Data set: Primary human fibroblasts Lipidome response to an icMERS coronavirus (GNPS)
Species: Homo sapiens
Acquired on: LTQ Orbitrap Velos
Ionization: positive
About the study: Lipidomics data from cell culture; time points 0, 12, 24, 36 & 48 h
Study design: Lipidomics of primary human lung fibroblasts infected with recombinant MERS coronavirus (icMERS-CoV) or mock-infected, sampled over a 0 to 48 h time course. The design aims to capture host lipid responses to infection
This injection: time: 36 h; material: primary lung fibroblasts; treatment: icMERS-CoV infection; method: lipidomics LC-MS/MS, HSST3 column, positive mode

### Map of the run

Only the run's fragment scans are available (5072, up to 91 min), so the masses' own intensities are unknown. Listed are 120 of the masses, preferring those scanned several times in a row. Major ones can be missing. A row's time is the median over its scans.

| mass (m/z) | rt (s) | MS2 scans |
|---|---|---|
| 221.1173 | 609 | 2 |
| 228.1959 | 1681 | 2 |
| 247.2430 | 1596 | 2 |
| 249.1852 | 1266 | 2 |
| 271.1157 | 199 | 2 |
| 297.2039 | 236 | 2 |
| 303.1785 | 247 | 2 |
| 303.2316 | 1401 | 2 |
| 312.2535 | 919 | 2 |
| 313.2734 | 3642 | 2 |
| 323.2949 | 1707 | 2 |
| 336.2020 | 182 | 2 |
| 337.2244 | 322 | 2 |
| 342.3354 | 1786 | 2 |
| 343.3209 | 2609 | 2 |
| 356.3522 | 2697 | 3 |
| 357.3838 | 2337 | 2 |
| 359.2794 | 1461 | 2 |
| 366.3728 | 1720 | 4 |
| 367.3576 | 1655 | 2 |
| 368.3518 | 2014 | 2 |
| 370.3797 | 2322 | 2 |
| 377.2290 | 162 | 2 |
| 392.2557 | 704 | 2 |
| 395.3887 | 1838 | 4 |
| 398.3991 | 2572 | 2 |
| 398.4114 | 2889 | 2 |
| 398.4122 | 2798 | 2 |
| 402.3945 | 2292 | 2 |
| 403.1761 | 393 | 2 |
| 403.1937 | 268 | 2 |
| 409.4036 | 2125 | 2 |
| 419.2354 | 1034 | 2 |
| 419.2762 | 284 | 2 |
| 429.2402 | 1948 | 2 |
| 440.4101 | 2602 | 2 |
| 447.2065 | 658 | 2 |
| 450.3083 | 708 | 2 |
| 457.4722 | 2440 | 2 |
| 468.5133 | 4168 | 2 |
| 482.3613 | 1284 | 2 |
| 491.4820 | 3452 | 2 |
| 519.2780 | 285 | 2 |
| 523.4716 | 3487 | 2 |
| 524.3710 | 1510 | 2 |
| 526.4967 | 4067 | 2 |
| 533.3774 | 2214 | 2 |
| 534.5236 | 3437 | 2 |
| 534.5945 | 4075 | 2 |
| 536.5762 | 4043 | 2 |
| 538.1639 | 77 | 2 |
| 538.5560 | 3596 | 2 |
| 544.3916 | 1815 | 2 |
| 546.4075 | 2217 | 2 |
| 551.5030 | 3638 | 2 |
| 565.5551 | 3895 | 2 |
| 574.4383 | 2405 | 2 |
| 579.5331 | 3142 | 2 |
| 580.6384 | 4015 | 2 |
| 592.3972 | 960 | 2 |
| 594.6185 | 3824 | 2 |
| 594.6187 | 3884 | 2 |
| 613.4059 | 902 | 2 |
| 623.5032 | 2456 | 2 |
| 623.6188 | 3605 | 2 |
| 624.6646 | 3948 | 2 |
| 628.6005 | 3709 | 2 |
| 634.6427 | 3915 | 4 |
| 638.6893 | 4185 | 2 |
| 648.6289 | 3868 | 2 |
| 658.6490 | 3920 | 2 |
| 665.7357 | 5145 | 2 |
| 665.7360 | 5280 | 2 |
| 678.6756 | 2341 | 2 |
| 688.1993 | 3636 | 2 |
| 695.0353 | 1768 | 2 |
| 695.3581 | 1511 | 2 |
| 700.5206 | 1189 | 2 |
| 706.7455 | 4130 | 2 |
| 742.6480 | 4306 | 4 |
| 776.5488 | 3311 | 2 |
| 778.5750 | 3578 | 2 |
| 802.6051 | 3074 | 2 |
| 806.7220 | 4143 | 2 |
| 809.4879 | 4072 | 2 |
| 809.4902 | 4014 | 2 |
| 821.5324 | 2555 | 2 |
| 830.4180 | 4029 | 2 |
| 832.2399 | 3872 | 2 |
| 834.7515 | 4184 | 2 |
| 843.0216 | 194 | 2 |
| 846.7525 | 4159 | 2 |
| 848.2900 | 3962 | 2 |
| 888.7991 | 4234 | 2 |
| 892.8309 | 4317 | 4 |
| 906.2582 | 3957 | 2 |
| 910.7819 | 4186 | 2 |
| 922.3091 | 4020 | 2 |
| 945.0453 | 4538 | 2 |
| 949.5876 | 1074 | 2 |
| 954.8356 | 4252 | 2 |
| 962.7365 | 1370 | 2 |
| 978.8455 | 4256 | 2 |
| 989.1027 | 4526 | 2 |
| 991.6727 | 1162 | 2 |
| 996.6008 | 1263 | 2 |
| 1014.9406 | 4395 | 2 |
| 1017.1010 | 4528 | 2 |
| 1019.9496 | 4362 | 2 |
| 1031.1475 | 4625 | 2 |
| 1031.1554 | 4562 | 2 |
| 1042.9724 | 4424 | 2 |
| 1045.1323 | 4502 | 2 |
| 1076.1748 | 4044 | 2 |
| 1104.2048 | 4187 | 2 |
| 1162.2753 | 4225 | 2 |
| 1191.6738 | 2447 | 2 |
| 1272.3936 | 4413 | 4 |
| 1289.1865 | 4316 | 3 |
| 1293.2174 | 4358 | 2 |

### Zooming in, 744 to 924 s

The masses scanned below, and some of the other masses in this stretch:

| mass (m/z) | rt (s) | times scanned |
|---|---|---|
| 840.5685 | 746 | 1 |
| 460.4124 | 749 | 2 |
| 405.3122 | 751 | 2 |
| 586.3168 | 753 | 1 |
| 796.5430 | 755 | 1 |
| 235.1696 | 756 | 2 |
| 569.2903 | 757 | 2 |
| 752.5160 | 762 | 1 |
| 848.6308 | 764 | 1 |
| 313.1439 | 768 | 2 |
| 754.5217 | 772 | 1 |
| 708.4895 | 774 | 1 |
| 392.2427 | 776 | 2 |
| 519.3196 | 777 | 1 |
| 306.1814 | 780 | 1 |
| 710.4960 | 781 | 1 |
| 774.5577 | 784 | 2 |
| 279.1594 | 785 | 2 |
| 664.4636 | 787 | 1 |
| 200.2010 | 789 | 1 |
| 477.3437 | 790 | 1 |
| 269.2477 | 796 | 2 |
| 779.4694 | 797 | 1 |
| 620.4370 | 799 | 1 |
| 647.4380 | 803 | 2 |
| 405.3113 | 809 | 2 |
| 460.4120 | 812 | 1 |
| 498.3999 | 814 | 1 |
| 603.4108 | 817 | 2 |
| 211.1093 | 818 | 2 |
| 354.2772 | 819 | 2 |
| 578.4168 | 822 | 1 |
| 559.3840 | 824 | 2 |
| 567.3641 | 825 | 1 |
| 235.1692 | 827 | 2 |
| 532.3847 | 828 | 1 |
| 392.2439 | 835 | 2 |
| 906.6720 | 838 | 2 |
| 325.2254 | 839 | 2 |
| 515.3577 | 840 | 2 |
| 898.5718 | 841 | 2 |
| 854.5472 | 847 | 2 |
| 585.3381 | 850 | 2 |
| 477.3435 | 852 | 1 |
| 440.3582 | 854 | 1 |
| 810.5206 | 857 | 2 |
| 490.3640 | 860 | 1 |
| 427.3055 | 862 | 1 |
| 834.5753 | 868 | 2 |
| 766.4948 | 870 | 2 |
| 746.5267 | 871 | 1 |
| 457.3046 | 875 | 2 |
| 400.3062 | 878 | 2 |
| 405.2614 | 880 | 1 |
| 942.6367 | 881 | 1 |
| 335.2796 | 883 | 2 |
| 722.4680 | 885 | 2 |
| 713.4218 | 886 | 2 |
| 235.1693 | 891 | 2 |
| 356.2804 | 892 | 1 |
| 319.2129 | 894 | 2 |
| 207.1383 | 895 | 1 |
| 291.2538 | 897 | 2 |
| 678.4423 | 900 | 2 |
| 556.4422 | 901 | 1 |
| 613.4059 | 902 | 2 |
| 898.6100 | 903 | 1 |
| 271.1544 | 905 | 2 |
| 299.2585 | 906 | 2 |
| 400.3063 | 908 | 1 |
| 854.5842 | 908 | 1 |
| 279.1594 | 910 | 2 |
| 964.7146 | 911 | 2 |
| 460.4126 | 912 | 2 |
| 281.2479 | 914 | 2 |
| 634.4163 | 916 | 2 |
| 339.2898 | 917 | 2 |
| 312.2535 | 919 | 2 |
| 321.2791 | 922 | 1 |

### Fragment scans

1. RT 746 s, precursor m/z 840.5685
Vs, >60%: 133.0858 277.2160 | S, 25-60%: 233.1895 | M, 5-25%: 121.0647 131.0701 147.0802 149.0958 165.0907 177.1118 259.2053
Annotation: [M+NH4]+ of C42H78O15; a weak lead is Triton X-100.14, CC(C)(C)CC(C)(C)c1ccc(OCCOCCOCCOCCOCCOCCOCCOCCOCCOCCOCCOCCOCCOCCO)cc1 or something close to it. (p = 0.51).
Ranked candidates for C42H78O15 [M+NH4]+:
  Triton X-100.14, CC(C)(C)CC(C)(C)c1ccc(OCCOCCOCCOCCOCCOCCOCCOCCOCCOCCOCCOCCOCCOCCO)cc1, p=0.35
  CCCCCCCCc1ccc(OCCOCCOCCOCCOCCOCCOCCOCCOCCOCCOCCOCCOCCOCCO)cc1, p=0.15
  something else, p=0.50
Peaks:
  277.2160 C18H29O2+
  259.2053 C18H27O+
  233.1895 C16H25O+
  177.1118 C8H17O4+
  165.0907 C10H13O2+
  149.0958 C10H13O+
  147.0802 C10H11O+
  133.0858 C6H13O3+
  131.0701 C6H11O3+
  121.0647 C8H9O+

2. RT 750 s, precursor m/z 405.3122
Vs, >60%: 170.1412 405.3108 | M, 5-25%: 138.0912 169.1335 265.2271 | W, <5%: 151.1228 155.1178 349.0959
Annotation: Ranked ion formulas (unconfirmed): C24H41N2O3+, score 0.81. The first would be C24H40N2O3 as [M+H]+. Under C24H41N2O3+: fragment formulas: 265.2271 C16H29N2O+, 169.1335 C9H17N2O+, 155.1178 C8H15N2O+, 138.0912 C8H12NO+. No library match.

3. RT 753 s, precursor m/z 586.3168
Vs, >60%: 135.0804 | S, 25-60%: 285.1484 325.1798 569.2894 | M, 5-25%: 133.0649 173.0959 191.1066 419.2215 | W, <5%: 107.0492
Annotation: [M+NH4]+ of C36H40O6; a weak lead is CC(C)(c1ccc(O)cc1)c1ccc(OCC(O)COc2ccc(C(C)(C)c3ccc(OCC4CO4)cc3)cc2)cc1 or something close to it. (p = 0.50). Likely class: Benzene and substituted derivatives.
Ranked candidates for C36H40O6 [M+NH4]+:
  CC(C)(c1ccc(O)cc1)c1ccc(OCC(O)COc2ccc(C(C)(C)c3ccc(OCC4CO4)cc3)cc2)cc1, p=0.22
  CC1(C)c2ccc(cc2)OCC(O)COc2ccc(cc2)C(C)(C)c2ccc(cc2)OCC(O)COc2ccc1cc2, p=0.22
  something else, p=0.56
Peaks:
  569.2894 C36H41O6+ (loss of NH3)
  419.2215 C27H31O4+
  325.1798 C21H25O3+
  285.1484 C18H21O3+
  191.1066 C12H15O2+
  173.0959 C12H13O+
  135.0804 C9H11O+
  133.0649 C9H9O+
  107.0492 C7H7O+

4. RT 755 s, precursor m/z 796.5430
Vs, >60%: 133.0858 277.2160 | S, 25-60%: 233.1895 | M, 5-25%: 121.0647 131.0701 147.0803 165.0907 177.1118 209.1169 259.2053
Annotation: [M+NH4]+ of C40H74O14; a weak lead is Triton X-100.13, CC(C)(C)CC(C)(C)c1ccc(OCCOCCOCCOCCOCCOCCOCCOCCOCCOCCOCCOCCOCCO)cc1 or something close to it. (p = 0.51).
Ranked candidates for C40H74O14 [M+NH4]+:
  Triton X-100.13, CC(C)(C)CC(C)(C)c1ccc(OCCOCCOCCOCCOCCOCCOCCOCCOCCOCCOCCOCCOCCO)cc1, p=0.36
  CCCCCCCCc1ccc(OCCOCCOCCOCCOCCOCCOCCOCCOCCOCCOCCOCCOCCO)cc1, p=0.13
  something else, p=0.51
Peaks:
  277.2160 C18H29O2+
  259.2053 C18H27O+
  233.1895 C16H25O+
  209.1169 C12H17O3+
  177.1118 C8H17O4+
  165.0907 C10H13O2+
  147.0803 C10H11O+
  133.0858 C6H13O3+
  131.0701 C6H11O3+
  121.0647 C8H9O+

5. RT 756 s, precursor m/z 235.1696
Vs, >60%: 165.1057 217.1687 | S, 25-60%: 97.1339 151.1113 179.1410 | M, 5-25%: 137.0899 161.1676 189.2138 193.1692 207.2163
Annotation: Composition C15H23O2+; not identified further. This scan alone may not settle the call. Much of the strong signal is not assigned to this ion.

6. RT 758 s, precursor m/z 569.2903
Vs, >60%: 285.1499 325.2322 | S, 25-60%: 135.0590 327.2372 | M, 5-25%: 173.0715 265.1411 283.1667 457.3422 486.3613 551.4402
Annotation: Comes out with scan 3, and together they fit one molecule, C36H40O6, as [M+NH4]+ there and [M+H]+ here. That would make the ion C36H41O6+.

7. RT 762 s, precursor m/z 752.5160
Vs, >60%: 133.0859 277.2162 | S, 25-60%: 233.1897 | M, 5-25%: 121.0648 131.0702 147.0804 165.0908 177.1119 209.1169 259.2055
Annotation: [M+NH4]+ of C38H70O13; a weak lead is CC(C)(C)CC(C)(C)c1ccc(OCCOCCOCCOCCOCCOCCOCCOCCOCCOCCOCCOCCO)cc1 or something close to it. (p = 0.51).
Ranked candidates for C38H70O13 [M+NH4]+:
  CC(C)(C)CC(C)(C)c1ccc(OCCOCCOCCOCCOCCOCCOCCOCCOCCOCCOCCOCCO)cc1, p=0.32
  CCCCCCCCc1ccc(OCCOCCOCCOCCOCCOCCOCCOCCOCCOCCOCCOCCO)cc1, p=0.17
  something else, p=0.51
Peaks:
  277.2162 C18H29O2+
  259.2055 C18H27O+
  233.1897 C16H25O+
  209.1169 C12H17O3+
  177.1119 C8H17O4+
  165.0908 C10H13O2+
  147.0804 C10H11O+
  133.0859 C6H13O3+
  131.0702 C6H11O3+
  121.0648 C8H9O+

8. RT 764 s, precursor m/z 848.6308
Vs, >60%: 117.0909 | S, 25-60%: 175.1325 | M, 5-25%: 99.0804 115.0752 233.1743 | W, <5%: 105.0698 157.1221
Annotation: [M+NH4]+ of C42H86O15, probably CC(O)COC(C)COC(C)COC(C)COC(C)COC(C)COC(C)COC(C)COC(C)COC(C)COC(C)COC(C)COC(C)COC(C)CO. (p = 0.78). Likely class: Organooxygen compounds.
Ranked candidates for C42H86O15 [M+NH4]+:
  CC(O)COC(C)COC(C)COC(C)COC(C)COC(C)COC(C)COC(C)COC(C)COC(C)COC(C)COC(C)COC(C)COC(C)CO, p=0.78
  something else, p=0.22
Peaks:
  233.1743 C12H25O4+
  175.1325 C9H19O3+
  117.0909 C6H13O2+
  115.0752 C6H11O2+
  105.0698 C8H9+
  99.0804 C6H11O+

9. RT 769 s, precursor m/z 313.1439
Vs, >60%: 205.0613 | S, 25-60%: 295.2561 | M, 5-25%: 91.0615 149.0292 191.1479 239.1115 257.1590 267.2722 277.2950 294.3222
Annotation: Composition C19H21O4+; not identified further. This scan alone may not settle the call. Much of the strong signal is not assigned to this ion.

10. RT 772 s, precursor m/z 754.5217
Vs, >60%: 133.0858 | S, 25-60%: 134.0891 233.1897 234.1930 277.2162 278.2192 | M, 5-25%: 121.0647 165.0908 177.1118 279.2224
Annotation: Best ion formula, uncertain: C38H74NO13+. The selected precursor is its M+2 isotope peak. (p = 0.67)

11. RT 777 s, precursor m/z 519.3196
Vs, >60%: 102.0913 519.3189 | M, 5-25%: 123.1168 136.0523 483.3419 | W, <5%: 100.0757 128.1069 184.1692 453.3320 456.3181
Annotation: Precursor loses HCl to 483.3419. Small ions: 123.1168 C9H15+. No formula scored well. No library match.

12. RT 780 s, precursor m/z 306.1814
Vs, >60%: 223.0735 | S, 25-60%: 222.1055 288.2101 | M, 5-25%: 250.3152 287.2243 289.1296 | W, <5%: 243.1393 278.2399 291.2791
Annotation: Best ion formula, uncertain: C16H24N3O3+. This scan alone may not settle the call.

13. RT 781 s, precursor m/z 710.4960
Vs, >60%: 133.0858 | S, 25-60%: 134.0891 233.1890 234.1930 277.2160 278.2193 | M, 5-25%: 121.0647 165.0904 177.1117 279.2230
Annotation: Best ion formula, uncertain: C36H70NO12+. The selected precursor is its M+2 isotope peak. (p = 0.58)

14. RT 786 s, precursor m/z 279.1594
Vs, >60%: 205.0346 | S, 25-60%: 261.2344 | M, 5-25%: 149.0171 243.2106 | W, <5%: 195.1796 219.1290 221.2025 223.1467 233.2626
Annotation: Composition C16H23O4+; not identified further. This scan alone may not settle the call. Much of the strong signal is not assigned to this ion.

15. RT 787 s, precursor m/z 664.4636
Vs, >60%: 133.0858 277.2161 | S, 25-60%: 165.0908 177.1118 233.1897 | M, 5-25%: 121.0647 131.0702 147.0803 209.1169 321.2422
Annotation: [M+NH4]+ of C34H62O11; a weak lead is Oxtoxynol-10, CC(C)(C)CC(C)(C)c1ccc(OCCOCCOCCOCCOCCOCCOCCOCCOCCOCCO)cc1 or something close to it. (p = 0.51). Likely class: Benzene and substituted derivatives.
Ranked candidates for C34H62O11 [M+NH4]+:
  Oxtoxynol-10, CC(C)(C)CC(C)(C)c1ccc(OCCOCCOCCOCCOCCOCCOCCOCCOCCOCCO)cc1, p=0.32
  CCCCCCCCc1ccc(OCCOCCOCCOCCOCCOCCOCCOCCOCCOCCO)cc1, p=0.09
  CCCCCC(C)(C)c1ccc(OCCOCCOCCOCCOCCOCCOCCOCCOCCOCCO)cc1, p=0.03
  something else, p=0.56
Peaks:
  321.2422 C20H33O3+
  277.2161 C18H29O2+
  233.1897 C16H25O+
  209.1169 C12H17O3+
  177.1118 C8H17O4+
  165.0908 C10H13O2+
  147.0803 C10H11O+
  133.0858 C6H13O3+
  131.0702 C6H11O3+
  121.0647 C8H9O+

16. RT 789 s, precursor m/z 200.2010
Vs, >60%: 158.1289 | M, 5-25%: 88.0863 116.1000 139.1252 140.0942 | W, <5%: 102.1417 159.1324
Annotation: Best ion formula, uncertain: C12H26NO+. Much of the strong signal is not assigned to this ion.

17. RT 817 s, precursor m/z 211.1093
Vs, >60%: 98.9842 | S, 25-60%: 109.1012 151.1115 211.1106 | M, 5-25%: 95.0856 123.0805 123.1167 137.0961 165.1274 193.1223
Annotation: Ion C8H20O4P+, likely [M+H]+ of C8H19O4P; structure open. (p = 0.75).
Ranked candidates for C8H19O4P [M+H]+:
  Di-n-butyl phosphate, CCCCOP(=O)(O)OCCCC, p=0.07
  2-Ethylhexyl dihydrogen phosphate, CCCCC(CC)COP(=O)(O)O, p=0.05
  Octyl dihydrogen phosphate, CCCCCCCCOP(=O)(O)O, p=0.04
  something else, p=0.84
Peaks:
  211.1106 C8H20O4P+ (precursor)
  123.0805 C8H11O+
  109.1012 C8H13+
  98.9842 H4O4P+
  95.0856 C7H11+

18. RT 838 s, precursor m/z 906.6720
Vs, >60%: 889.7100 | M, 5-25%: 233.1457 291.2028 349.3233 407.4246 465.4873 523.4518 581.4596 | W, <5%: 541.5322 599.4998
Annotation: Composition C45H96NO16+; not identified further. This scan alone may not settle the call. Much of the strong signal is not assigned to this ion.

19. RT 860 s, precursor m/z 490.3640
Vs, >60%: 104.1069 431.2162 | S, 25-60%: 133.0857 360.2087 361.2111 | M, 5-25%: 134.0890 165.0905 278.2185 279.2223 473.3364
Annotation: Precursor loses NH3 to 473.3364. Small ions: 104.1069 C5H14NO+. Often a marker: 104.1069 (choline); isomers are possible. No formula scored well. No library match.

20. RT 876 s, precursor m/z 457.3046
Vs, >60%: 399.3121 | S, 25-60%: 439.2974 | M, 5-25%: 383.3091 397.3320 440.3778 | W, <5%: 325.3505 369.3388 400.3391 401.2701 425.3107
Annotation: Ranked ion formulas (unconfirmed): C25H46O5P+, score 0.10. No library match.

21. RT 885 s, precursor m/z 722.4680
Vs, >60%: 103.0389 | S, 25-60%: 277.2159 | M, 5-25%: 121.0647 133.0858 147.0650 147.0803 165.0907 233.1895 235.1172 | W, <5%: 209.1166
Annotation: [M+NH4]+ of C36H64O13; a weak lead is CCCCCCCCc1ccc(OCCOCCOCCOCCOCCOCCOCCOCCOCCOCCOCC(=O)O)cc1 or something close to it. (p = 0.51).
Peaks:
  277.2159 C18H29O2+
  235.1172 C10H19O6+
  233.1895 C16H25O+
  165.0907 C10H13O2+
  147.0803 C10H11O+
  147.0650 C6H11O4+
  133.0858 C6H13O3+
  121.0647 C8H9O+
  103.0389 C4H7O3+

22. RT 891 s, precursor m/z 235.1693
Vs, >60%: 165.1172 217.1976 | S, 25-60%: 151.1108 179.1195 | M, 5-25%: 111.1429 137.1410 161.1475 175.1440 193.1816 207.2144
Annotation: Best ion formula, uncertain: C15H23O2+. Much of the strong signal is not assigned to this ion.

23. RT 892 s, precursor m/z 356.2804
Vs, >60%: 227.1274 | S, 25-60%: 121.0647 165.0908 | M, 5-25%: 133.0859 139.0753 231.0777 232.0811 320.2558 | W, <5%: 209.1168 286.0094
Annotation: [M+NH4]+ of C20H34O4; a weak lead is CC(C)(C)CC(C)(C)c1ccc(OCCOCCOCCO)cc1 or something close to it. (p = 0.52). Likely class: Benzene and substituted derivatives.
Ranked candidates for C20H34O4 [M+NH4]+:
  CC(C)(C)CC(C)(C)c1ccc(OCCOCCOCCO)cc1, p=0.47
  CCCCCC(C)(C)c1ccc(OCCOCCOCCO)cc1, p=0.06
  something else, p=0.47
Peaks:
  227.1274 C12H19O4+
  165.0908 C10H13O2+
  139.0753 C8H11O2+
  121.0647 C8H9O+

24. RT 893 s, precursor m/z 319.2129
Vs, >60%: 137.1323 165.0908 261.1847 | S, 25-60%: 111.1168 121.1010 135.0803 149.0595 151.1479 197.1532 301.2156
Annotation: Small ions: 151.1479 C11H19+, 137.1323 C10H17+, 121.1010 C9H13+, 111.1168 C8H15+. Ranked ion formulas (unconfirmed): C17H27N4O2+, score 0.15. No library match.

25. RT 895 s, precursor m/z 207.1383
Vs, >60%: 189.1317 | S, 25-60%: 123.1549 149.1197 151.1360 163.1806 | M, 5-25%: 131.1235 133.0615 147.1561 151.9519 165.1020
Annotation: Best ion formula, uncertain: C13H19O2+. Much of the strong signal is not assigned to this ion.

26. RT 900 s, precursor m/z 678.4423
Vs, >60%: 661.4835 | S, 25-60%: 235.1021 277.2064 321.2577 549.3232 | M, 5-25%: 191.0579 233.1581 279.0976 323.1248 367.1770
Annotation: Composition C34H64NO12+; not identified further. This scan alone may not settle the call.

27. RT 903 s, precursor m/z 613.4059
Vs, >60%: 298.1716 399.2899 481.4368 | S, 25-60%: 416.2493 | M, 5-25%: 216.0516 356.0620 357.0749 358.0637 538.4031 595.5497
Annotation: Ion C32H57N2O9+, likely [M+H]+ of C32H56N2O9; structure open. This scan alone may not settle the call. (p = 0.72).
Peaks:
  481.4368 C29H57N2O3+
  416.2493 C20H36N2O7+•
  216.0516 C11H8N2O3+•

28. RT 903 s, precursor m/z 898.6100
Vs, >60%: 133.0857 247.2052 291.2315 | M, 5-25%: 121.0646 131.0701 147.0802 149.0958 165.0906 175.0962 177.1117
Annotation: [M+NH4]+ of C45H84O16; a weak lead is CCCCCCCCCc1ccc(OCCOCCOCCOCCOCCOCCOCCOCCOCCOCCOCCOCCOCCOCCOCCO)cc1 or something close to it. (p = 0.52).
Ranked candidates for C45H84O16 [M+NH4]+:
  CCCCCCCCCc1ccc(OCCOCCOCCOCCOCCOCCOCCOCCOCCOCCOCCOCCOCCOCCOCCO)cc1, p=0.16
  CCCCCC(C)(CC)c1ccc(OCCOCCOCCOCCOCCOCCOCCOCCOCCOCCOCCOCCOCCOCCOCCO)cc1, p=0.04
  something else, p=0.80
Peaks:
  291.2315 C19H31O2+
  247.2052 C17H27O+
  177.1117 C8H17O4+
  175.0962 C8H15O4+
  165.0906 C10H13O2+
  149.0958 C10H13O+
  147.0802 C10H11O+
  133.0857 C6H13O3+
  131.0701 C6H11O3+
  121.0646 C8H9O+

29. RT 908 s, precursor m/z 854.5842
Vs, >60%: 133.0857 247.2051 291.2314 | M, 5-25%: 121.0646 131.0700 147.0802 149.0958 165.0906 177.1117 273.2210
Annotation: [M+NH4]+ of C43H80O15; a weak lead is CCCCCCCCCc1ccc(OCCOCCOCCOCCOCCOCCOCCOCCOCCOCCOCCOCCOCCOCCO)cc1 or something close to it. (p = 0.52). Likely class: Phenol ethers.
Ranked candidates for C43H80O15 [M+NH4]+:
  CCCCCCCCCc1ccc(OCCOCCOCCOCCOCCOCCOCCOCCOCCOCCOCCOCCOCCOCCO)cc1, p=0.15
  CCC(C)CCC(CC)c1ccc(OCCOCCOCCOCCOCCOCCOCCOCCOCCOCCOCCOCCOCCOCCO)cc1, p=0.04
  CCCCCCC(C)(C)c1ccc(OCCOCCOCCOCCOCCOCCOCCOCCOCCOCCOCCOCCOCCOCCO)cc1, p=0.03
  something else, p=0.78
Peaks:
  291.2314 C19H31O2+
  273.2210 C19H29O+
  247.2051 C17H27O+
  177.1117 C8H17O4+
  165.0906 C10H13O2+
  149.0958 C10H13O+
  147.0802 C10H11O+
  133.0857 C6H13O3+
  131.0700 C6H11O3+
  121.0646 C8H9O+

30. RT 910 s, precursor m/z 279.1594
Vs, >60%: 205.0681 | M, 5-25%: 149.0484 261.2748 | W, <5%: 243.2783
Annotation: Composition C16H23O4+; not identified further. This scan alone may not settle the call. Much of the strong signal is not assigned to this ion.

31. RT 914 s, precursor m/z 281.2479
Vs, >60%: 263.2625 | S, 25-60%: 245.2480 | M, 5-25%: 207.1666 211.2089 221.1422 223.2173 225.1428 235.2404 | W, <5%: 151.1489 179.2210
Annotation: Best ion formula, uncertain: C18H33O2+. Much of the strong signal is not assigned to this ion.

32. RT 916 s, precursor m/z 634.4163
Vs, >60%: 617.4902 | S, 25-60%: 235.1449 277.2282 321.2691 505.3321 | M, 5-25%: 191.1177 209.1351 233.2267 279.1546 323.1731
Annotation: Composition C32H60NO11+; not identified further. This scan alone may not settle the call. Much of the strong signal is not assigned to this ion.

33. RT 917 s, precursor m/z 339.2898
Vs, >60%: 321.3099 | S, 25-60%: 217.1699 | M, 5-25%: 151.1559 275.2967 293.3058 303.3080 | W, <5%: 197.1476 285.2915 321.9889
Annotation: Composition C21H39O3+; not identified further. This scan alone may not settle the call. Much of the strong signal is not assigned to this ion.

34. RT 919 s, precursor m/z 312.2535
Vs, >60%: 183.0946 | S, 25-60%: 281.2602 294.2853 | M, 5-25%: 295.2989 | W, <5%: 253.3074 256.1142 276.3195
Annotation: Best ion formula, uncertain: C18H34NO3+. This scan alone may not settle the call. Much of the strong signal is not assigned to this ion.

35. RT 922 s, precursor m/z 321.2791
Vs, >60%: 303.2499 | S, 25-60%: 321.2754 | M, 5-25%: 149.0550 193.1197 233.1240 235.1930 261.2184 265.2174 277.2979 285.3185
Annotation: Best ion formula, uncertain: C21H37O2+. This scan alone may not settle the call. Much of the strong signal is not assigned to this ion.

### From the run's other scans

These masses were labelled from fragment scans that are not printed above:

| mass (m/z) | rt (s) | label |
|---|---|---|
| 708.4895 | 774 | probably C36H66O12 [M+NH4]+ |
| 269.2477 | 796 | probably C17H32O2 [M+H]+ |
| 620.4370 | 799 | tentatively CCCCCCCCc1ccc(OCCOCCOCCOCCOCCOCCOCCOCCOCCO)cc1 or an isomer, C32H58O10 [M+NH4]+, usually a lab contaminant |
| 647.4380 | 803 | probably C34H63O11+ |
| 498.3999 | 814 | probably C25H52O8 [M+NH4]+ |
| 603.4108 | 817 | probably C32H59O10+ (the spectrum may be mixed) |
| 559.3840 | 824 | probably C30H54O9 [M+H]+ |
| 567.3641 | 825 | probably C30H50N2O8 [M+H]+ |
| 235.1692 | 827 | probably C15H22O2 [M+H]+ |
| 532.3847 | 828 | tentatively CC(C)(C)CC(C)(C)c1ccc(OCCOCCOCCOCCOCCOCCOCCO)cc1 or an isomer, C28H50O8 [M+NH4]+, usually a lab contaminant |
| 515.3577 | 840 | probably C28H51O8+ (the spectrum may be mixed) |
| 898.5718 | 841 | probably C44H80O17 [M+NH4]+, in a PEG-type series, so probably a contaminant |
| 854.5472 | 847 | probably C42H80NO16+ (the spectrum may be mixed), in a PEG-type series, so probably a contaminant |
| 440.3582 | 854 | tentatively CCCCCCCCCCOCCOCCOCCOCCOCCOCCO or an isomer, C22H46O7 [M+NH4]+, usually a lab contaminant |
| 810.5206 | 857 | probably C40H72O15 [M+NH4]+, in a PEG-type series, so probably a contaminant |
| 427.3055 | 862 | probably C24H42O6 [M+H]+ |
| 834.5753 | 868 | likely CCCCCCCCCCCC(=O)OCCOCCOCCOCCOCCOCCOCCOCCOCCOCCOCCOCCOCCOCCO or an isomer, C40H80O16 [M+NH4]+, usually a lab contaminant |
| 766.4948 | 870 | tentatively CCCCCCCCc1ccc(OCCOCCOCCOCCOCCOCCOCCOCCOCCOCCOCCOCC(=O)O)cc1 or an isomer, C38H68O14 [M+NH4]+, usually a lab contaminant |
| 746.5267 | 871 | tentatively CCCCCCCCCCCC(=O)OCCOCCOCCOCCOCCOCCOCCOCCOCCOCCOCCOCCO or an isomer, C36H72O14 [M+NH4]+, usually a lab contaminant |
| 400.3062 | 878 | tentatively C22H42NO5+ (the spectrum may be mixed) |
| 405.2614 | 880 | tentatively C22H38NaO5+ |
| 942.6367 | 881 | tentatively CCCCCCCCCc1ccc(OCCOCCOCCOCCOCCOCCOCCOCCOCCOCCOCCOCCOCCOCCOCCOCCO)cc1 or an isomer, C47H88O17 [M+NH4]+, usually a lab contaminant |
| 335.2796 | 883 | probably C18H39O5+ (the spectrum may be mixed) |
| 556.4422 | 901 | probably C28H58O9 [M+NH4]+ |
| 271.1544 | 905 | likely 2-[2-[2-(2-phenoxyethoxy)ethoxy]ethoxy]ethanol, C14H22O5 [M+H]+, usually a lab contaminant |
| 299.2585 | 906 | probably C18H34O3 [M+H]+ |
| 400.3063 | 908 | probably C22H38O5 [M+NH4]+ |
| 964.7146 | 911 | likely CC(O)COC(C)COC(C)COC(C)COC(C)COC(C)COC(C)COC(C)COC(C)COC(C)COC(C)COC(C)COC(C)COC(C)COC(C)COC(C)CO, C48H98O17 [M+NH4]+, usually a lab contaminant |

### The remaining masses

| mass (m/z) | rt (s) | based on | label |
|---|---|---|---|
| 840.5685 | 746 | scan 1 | tentatively Triton X-100.14 or an isomer, C42H78O15 [M+NH4]+, usually a lab contaminant |
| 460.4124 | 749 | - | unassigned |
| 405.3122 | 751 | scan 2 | unassigned |
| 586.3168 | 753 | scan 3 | tentatively CC(C)(c1ccc(O)cc1)c1ccc(OCC(O)COc2ccc(C(C)(C)c3ccc(OCC4CO4)cc3)cc2)cc1 or an isomer, C36H40O6 [M+NH4]+, usually a lab contaminant |
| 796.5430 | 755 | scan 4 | tentatively Triton X-100.13 or an isomer, C40H74O14 [M+NH4]+, usually a lab contaminant |
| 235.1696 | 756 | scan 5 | probably C15H23O2+ (the spectrum may be mixed) |
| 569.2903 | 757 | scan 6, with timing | probably [M+H]+ of the molecule that gives 586.3168 (C36H40O6), usually a lab contaminant |
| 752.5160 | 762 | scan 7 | tentatively CC(C)(C)CC(C)(C)c1ccc(OCCOCCOCCOCCOCCOCCOCCOCCOCCOCCOCCOCCO)cc1 or an isomer, C38H70O13 [M+NH4]+, usually a lab contaminant |
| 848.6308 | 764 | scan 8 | likely CC(O)COC(C)COC(C)COC(C)COC(C)COC(C)COC(C)COC(C)COC(C)COC(C)COC(C)COC(C)COC(C)COC(C)CO, C42H86O15 [M+NH4]+, usually a lab contaminant |
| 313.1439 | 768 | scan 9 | probably C19H21O4+ (the spectrum may be mixed) |
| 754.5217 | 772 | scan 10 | perhaps an isotope peak of C38H74NO13+ |
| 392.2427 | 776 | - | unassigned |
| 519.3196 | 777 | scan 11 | unassigned |
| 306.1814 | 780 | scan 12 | tentatively C16H24N3O3+ |
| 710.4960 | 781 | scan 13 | perhaps an isotope peak of C36H70NO12+ |
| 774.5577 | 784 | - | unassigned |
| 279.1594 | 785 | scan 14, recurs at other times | probably C16H23O4+ (the spectrum may be mixed) (perhaps background, or a peak's tail) |
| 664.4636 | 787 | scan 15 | tentatively Oxtoxynol-10 or an isomer, C34H62O11 [M+NH4]+, usually a lab contaminant |
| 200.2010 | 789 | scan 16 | tentatively C12H26NO+ (the spectrum may be mixed) |
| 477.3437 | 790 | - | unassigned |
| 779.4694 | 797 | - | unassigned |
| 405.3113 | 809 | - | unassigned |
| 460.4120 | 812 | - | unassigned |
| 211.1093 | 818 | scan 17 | probably C8H19O4P [M+H]+ |
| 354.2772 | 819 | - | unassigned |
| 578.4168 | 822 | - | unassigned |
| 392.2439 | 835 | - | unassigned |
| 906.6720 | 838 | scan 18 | probably C45H96NO16+ (the spectrum may be mixed) |
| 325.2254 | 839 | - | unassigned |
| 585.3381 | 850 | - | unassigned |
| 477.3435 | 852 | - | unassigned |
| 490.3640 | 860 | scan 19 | unassigned |
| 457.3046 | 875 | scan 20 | unassigned |
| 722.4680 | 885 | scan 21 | tentatively CCCCCCCCc1ccc(OCCOCCOCCOCCOCCOCCOCCOCCOCCOCCOCC(=O)O)cc1 or an isomer, C36H64O13 [M+NH4]+, usually a lab contaminant |
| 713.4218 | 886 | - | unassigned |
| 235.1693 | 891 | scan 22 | tentatively C15H23O2+ (the spectrum may be mixed) |
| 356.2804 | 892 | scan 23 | tentatively CC(C)(C)CC(C)(C)c1ccc(OCCOCCOCCO)cc1 or an isomer, C20H34O4 [M+NH4]+, usually a lab contaminant |
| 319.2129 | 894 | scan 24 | unassigned |
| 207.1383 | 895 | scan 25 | tentatively C13H19O2+ (the spectrum may be mixed) |
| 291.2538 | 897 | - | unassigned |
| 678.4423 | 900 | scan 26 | probably C34H64NO12+, in a PEG-type series, so probably a contaminant |
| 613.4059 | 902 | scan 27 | probably C32H56N2O9 [M+H]+ |
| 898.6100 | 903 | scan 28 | tentatively CCCCCCCCCc1ccc(OCCOCCOCCOCCOCCOCCOCCOCCOCCOCCOCCOCCOCCOCCOCCO)cc1 or an isomer, C45H84O16 [M+NH4]+, usually a lab contaminant |
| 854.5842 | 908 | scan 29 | tentatively CCCCCCCCCc1ccc(OCCOCCOCCOCCOCCOCCOCCOCCOCCOCCOCCOCCOCCOCCO)cc1 or an isomer, C43H80O15 [M+NH4]+, usually a lab contaminant |
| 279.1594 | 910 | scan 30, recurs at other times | probably C16H23O4+ (the spectrum may be mixed) (perhaps background, or a peak's tail) |
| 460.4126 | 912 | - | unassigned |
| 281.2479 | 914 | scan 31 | tentatively C18H33O2+ (the spectrum may be mixed) |
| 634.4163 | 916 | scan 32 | probably C32H60NO11+ (the spectrum may be mixed), in a PEG-type series, so probably a contaminant |
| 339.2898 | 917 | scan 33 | probably C21H39O3+ (the spectrum may be mixed) |
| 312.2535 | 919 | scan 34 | tentatively C18H34NO3+ (the spectrum may be mixed) |
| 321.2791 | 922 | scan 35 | tentatively C21H37O2+ (the spectrum may be mixed) |

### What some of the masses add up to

- At 753 s, 2 masses probably come from one molecule, tentatively CC(C)(c1ccc(O)cc1)c1ccc(OCC(O)COc2ccc(C(C)(C)c3ccc(OCC4CO4)cc3)cc2)cc1 or an isomer (C36H40O6), usually a lab contaminant: 586.3168 [M+NH4]+ and 569.2903 [M+H]+.